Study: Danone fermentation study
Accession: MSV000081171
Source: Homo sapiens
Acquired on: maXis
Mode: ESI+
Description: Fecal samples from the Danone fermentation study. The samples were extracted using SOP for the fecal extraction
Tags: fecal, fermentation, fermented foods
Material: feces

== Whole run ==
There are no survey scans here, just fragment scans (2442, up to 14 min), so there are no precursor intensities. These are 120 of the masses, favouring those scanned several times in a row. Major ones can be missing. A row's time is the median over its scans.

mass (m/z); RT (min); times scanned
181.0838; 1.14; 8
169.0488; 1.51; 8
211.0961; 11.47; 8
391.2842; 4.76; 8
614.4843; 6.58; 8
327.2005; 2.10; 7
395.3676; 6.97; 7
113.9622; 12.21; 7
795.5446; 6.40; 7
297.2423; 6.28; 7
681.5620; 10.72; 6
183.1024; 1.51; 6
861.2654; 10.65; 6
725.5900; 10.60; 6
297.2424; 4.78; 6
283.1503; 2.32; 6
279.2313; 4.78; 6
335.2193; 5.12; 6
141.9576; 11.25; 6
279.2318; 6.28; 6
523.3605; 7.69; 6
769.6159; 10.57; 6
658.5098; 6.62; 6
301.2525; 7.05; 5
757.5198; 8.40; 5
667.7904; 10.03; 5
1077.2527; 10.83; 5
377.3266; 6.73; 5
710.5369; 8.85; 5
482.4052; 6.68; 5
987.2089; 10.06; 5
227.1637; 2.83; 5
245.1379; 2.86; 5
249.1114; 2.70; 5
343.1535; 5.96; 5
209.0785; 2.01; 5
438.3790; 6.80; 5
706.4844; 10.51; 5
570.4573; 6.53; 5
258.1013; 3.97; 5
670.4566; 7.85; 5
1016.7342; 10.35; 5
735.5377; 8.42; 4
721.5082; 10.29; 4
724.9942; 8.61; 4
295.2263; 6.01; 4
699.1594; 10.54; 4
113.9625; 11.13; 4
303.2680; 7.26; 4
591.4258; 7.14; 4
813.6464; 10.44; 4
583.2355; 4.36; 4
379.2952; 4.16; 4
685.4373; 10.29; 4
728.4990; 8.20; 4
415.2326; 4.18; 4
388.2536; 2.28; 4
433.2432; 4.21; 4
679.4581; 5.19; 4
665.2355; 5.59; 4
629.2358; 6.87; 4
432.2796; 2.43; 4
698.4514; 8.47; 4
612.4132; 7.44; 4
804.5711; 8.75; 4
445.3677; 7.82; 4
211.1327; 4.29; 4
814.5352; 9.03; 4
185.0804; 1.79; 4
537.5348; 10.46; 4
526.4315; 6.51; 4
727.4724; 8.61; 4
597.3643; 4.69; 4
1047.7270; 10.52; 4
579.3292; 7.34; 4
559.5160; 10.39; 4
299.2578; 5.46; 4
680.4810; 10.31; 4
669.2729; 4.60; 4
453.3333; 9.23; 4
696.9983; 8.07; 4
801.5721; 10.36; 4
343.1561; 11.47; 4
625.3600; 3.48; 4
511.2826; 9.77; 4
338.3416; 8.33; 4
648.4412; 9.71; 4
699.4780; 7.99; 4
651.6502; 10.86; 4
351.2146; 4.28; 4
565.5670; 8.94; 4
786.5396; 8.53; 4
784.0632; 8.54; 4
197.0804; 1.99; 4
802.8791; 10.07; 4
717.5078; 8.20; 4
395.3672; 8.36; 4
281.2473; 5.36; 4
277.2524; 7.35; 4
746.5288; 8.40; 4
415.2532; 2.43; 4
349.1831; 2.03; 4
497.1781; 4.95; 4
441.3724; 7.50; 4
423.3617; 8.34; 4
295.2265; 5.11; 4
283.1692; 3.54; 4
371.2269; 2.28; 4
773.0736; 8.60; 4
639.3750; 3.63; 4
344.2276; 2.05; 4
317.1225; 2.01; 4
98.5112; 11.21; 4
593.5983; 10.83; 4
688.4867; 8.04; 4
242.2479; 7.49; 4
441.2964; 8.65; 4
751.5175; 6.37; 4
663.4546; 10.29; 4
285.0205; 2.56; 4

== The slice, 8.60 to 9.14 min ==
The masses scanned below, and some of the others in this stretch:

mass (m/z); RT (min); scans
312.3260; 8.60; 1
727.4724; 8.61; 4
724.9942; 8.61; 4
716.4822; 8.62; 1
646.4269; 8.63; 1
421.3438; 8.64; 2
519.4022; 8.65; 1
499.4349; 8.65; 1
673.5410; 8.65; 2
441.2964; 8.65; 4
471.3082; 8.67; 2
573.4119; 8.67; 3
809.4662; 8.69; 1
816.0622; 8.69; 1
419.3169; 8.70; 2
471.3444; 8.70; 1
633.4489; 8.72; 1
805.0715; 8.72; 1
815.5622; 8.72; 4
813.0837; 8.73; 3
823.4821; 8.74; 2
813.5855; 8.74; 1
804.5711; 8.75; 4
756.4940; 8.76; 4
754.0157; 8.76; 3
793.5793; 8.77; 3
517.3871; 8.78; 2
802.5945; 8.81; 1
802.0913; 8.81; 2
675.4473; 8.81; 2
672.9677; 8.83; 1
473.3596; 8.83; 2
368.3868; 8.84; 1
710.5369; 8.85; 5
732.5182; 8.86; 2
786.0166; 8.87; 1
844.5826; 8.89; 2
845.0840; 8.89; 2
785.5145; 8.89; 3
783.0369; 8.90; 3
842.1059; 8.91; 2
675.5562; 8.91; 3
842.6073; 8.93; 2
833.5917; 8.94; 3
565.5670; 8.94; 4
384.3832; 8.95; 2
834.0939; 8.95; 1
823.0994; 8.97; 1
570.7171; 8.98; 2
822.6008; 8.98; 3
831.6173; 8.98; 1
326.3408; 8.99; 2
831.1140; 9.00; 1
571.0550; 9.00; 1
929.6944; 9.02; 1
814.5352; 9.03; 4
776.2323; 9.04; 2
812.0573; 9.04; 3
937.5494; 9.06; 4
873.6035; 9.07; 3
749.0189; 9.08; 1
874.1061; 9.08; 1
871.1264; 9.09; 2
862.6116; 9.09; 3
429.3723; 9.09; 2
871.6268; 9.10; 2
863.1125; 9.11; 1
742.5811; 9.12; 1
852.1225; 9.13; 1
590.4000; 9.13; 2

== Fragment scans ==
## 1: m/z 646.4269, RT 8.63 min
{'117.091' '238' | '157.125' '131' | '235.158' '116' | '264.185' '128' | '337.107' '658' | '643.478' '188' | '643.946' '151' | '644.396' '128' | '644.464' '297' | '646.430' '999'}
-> By mass alone: 117.091 C6H13O2+.

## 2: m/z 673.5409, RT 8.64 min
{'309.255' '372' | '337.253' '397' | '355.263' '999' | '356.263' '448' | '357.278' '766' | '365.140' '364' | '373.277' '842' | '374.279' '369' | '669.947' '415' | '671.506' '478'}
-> Tentative composition C42H73O6+.

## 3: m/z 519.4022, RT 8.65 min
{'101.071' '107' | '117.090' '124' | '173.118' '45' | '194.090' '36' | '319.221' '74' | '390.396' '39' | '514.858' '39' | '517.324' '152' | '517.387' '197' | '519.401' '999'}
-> Tentative composition C32H55O5+. This scan alone may not settle the call.

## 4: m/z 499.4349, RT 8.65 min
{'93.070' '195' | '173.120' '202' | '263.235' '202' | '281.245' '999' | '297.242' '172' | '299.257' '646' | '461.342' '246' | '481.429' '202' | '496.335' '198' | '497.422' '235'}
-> Ion formula C30H59O5+; adduct and structure open.

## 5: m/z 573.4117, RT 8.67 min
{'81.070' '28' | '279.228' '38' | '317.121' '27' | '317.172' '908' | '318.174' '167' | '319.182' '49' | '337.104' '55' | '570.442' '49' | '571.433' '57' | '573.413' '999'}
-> Tentative composition C33H58NaO6+. This scan alone may not settle the call. (p = 0.76).
Peak assignments: 279.228 C16H32NaO2+; 317.172 C17H26NaO4+; 573.413 C33H58NaO6+ (precursor)

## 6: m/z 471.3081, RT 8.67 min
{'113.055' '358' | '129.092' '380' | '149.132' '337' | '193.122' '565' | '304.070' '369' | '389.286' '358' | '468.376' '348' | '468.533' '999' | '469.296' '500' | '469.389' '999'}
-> By mass alone: 149.132 C11H17+.

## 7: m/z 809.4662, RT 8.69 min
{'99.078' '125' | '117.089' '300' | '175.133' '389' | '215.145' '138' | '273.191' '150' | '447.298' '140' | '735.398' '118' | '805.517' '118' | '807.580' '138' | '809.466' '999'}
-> Tentative composition C43H69O14+. This scan alone may not settle the call.

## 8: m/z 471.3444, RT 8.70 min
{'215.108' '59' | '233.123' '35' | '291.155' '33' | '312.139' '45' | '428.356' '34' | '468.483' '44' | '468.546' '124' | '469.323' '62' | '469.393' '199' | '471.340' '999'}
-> Tentative composition C28H48NaO4+. This scan alone may not settle the call.

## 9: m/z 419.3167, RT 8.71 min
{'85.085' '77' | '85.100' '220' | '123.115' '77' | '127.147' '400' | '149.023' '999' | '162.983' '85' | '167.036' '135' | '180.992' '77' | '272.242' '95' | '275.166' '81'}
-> C26H43O4+; most likely C26H42O4 as [M+H]+. No structure assigned. This scan alone may not settle the call. (p = 0.79).
Peak assignments: 85.100 C6H13+; 127.147 C9H19+; 149.023 C8H5O3+
Chance of each structure for C26H42O4 [M+H]+: Diisononyl phthalate, CC(C)CCCCCCOC(=O)c1ccccc1C(=O)OCCCCCCC(C)C 0.21; bis(4,5-dimethylheptyl) benzene-1,2-dicarboxylate, CCC(C)C(C)CCCOC(=O)c1ccccc1C(=O)OCCCC(C)C(C)CC 0.04; CCCC(C)(C)CCCOC(=O)c1ccccc1C(=O)OCCCC(C)CC(C)C 0.03; Bis(3,5,5-trimethylhexyl) phthalate, CC(CCOC(=O)c1ccccc1C(=O)OCCC(C)CC(C)(C)C)CC(C)(C)C 0.03; other 0.69

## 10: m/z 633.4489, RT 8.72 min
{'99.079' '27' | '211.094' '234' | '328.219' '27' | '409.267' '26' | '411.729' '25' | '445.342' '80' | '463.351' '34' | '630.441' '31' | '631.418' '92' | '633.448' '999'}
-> C39H62NaO5+; most likely C39H62O5 as [M+Na]+. No structure assigned. Another ion of the same compound would help confirm this. (p = 0.81).
Peak assignments: 211.094 C9H16NaO4+; 445.342 C30H46NaO+ (C9H16O4 lost); 463.351 C30H48NaO2+ (C9H14O3 lost); 633.448 C39H62NaO5+ (precursor)

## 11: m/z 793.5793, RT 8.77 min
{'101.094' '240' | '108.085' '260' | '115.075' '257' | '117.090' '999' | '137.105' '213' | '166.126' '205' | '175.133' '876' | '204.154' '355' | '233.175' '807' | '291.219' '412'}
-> By mass alone: 115.075 C6H11O2+.

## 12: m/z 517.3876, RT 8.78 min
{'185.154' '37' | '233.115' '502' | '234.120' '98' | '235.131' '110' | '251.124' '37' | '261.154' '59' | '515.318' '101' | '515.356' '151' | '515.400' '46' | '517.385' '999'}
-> Tentative composition C30H54NaO5+. This scan alone may not settle the call.

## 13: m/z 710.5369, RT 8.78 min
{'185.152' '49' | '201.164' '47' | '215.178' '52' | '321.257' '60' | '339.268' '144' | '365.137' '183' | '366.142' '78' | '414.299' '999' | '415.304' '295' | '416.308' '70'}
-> Tentative composition C44H72NO6+. (p = 0.53).
Peak assignments: 215.178 C16H23+; 321.257 C24H33+; 365.137 C22H21O5+; 414.299 C26H40NO3+
Chance of each structure for C44H71NO6 [M+H]+: CCC=CCC=CCC=CCCCCCCCC(=O)OC1CCC2(C)C(CCC3C2CC(O)C2(C)C(C(C)CCC(=O)NCC(=O)O)CCC32)C1 0.29; other 0.71

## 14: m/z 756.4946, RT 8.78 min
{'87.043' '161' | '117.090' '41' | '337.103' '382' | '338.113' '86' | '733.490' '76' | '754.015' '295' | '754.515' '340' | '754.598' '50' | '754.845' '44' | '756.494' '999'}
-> By mass alone: 117.090 C6H13O2+, 87.043 C4H7O2+.

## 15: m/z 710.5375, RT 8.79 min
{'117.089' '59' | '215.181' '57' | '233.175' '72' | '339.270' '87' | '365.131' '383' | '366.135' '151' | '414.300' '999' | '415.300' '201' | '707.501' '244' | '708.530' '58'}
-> Ion formula C44H72NO6+; adduct and structure open. This scan alone may not settle the call.

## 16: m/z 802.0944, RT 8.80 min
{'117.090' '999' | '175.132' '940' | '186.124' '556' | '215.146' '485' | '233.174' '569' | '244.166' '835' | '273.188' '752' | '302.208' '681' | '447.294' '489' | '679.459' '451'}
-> By mass alone: 117.090 C6H13O2+.

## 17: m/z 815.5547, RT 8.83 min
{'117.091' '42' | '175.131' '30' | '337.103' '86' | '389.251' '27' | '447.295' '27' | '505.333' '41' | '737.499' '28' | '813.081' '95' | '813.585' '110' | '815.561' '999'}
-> By mass alone: 117.091 C6H13O2+.

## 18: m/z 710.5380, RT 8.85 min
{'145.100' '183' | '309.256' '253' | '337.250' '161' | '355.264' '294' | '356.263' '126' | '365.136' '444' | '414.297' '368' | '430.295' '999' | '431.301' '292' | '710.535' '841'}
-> C44H72NO6+; most likely C44H71NO6 as [M+H]+. No structure assigned.

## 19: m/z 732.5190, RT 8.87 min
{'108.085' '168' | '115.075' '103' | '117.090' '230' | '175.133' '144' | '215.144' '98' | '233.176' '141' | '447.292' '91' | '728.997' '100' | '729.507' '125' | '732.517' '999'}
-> Appears at about the same time as scan 18, and together they fit one molecule, C44H71NO6, as [M+H]+ there and [M+Na]+ here. The ion is then C44H71NNaO6+.

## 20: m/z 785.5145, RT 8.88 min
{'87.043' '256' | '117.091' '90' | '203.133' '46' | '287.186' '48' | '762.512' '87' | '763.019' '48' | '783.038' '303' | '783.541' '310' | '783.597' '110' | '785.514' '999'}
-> Unknown.

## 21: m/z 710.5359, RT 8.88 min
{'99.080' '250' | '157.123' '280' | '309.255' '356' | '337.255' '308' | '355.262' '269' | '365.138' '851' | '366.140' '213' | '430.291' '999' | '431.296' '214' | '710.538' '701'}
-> By mass alone: 99.080 C6H11O+.

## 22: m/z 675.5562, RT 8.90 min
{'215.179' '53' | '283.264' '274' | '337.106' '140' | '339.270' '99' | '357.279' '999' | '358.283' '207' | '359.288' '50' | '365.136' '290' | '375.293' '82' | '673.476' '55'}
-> Tentative composition C42H75O6+. This scan alone may not settle the call.

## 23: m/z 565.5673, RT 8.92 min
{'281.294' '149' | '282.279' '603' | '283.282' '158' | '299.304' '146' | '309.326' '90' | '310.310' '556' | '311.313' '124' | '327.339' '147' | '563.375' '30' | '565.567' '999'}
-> Likely N-[2-(hexadecanoylamino)ethyl]octadecanamide, CCCCCCCCCCCCCCCCCC(=O)NCCNC(=O)CCCCCCCCCCCCCCC or a close isomer (C36H72N2O2, [M+H]+).

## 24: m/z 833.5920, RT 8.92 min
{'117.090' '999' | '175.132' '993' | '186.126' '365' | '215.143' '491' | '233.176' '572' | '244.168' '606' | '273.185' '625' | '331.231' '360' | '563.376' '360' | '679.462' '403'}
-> By mass alone: 117.090 C6H13O2+.

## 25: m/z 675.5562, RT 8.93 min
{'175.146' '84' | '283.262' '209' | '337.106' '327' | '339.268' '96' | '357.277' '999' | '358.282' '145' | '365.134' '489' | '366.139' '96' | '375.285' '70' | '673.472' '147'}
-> Tentative composition C42H75O6+. (p = 0.68).
Peak assignments: 283.262 C18H35O2+; 357.277 C24H37O2+
Chance of each structure for C42H74O6 [M+H]+: CCCCCCC(O)CCCCCCCCCCC(=O)OC1CCC2(C)C(CCC3C2CC(O)C2(C)C(C(C)CCC(=O)O)CCC32)C1 (in silico) 0.07; CCCCCCC(O)CCCCCCCCCCC(=O)OC1CCC2(C)C(C1)CC(O)C1C2CCC2(C)C(C(C)CCC(=O)O)CCC12 (in silico) 0.04; other 0.89

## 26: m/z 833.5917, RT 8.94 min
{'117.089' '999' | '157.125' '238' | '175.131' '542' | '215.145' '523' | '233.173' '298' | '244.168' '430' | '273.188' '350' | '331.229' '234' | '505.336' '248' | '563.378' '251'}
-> Unknown.

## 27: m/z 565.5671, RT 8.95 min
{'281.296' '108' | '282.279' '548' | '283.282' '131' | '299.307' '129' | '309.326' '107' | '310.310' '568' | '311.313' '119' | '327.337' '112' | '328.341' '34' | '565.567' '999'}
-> Ion formula C36H73N2O2+; adduct and structure open. This scan alone may not settle the call.

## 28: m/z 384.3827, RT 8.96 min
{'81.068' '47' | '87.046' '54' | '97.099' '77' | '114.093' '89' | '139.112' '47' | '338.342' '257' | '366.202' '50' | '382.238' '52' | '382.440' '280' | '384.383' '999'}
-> Ion formula C24H50NO2+; adduct and structure open. This scan alone may not settle the call.

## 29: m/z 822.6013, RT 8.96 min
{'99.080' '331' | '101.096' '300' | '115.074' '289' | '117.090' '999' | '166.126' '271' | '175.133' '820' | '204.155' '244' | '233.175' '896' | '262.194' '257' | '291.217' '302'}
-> By mass alone: 101.096 C6H13O+, 99.080 C6H11O+.

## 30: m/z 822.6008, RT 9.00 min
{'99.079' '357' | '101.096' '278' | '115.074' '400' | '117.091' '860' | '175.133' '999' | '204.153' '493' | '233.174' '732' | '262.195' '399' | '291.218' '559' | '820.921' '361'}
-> By mass alone: 117.091 C6H13O2+, 101.096 C6H13O+.

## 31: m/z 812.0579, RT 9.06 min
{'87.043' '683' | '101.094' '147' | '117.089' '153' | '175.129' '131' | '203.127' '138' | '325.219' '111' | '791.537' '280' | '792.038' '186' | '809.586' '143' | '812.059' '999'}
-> By mass alone: 87.043 C4H7O2+.

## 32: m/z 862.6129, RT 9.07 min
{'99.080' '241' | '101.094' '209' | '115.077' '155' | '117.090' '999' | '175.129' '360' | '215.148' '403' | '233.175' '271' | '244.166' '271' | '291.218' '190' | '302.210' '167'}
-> By mass alone: 117.090 C6H13O2+, 99.080 C6H11O+.

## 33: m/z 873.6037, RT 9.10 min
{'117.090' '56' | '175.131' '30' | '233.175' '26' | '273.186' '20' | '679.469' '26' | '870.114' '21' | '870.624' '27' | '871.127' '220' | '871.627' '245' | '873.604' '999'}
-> By mass alone: 117.090 C6H13O2+.

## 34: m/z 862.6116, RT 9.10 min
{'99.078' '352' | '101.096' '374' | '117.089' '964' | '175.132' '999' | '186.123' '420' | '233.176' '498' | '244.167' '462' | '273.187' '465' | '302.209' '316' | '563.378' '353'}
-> By mass alone: 101.096 C6H13O+.

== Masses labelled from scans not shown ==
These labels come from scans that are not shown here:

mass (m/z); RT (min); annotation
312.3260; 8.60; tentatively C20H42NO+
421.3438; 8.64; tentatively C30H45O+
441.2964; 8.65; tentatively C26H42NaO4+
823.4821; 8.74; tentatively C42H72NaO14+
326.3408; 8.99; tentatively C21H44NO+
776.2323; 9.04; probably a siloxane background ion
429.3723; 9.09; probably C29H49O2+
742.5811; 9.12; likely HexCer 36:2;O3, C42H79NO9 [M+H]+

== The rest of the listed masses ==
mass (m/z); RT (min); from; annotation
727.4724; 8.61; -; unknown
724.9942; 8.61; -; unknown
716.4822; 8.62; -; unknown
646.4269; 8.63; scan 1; unknown
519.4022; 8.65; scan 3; tentatively C32H55O5+
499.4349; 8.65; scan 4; probably C30H59O5+
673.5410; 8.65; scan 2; tentatively C42H73O6+
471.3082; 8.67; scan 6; unknown
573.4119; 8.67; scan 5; tentatively C33H58NaO6+
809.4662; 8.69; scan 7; tentatively C43H69O14+
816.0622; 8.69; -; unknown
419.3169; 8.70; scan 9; probably C26H42O4 [M+H]+
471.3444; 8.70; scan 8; tentatively C28H48NaO4+
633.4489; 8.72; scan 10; probably C39H62O5 [M+Na]+
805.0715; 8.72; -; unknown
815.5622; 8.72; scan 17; unknown
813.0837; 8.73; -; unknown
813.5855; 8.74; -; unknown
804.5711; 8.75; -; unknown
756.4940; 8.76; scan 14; unknown
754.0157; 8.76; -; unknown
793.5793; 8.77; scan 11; unknown
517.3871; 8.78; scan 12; tentatively C30H54NaO5+
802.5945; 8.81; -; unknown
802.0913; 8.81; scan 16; unknown
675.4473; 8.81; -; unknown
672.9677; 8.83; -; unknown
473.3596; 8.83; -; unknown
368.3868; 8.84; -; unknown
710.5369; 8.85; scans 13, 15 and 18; probably C44H71NO6 [M+H]+
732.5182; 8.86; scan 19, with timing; probably [M+Na]+ of the molecule that gives 710.5369 (C44H71NO6)
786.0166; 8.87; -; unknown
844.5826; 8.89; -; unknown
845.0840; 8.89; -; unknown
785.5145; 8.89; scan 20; unknown
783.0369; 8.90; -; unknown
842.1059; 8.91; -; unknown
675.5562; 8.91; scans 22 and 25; tentatively C42H75O6+
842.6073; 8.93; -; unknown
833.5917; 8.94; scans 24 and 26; unknown
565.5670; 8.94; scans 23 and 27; likely N-[2-(hexadecanoylamino)ethyl]octadecanamide or an isomer, C36H72N2O2 [M+H]+, usually a lab contaminant
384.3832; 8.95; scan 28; probably C24H50NO2+
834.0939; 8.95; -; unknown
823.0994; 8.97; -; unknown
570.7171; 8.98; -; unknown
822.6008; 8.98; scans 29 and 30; unknown
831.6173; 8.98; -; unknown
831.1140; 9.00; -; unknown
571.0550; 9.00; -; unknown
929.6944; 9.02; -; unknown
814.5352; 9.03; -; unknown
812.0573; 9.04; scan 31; unknown
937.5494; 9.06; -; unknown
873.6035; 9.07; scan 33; unknown
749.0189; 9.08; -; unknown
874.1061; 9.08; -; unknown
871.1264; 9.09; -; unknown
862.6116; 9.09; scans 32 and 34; unknown
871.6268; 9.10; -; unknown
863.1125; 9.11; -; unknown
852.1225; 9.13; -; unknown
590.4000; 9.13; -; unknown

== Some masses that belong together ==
- At 8.85 min, 2 masses probably come from one molecule, C44H71NO6: 710.5369 [M+H]+ and 732.5182 [M+Na]+.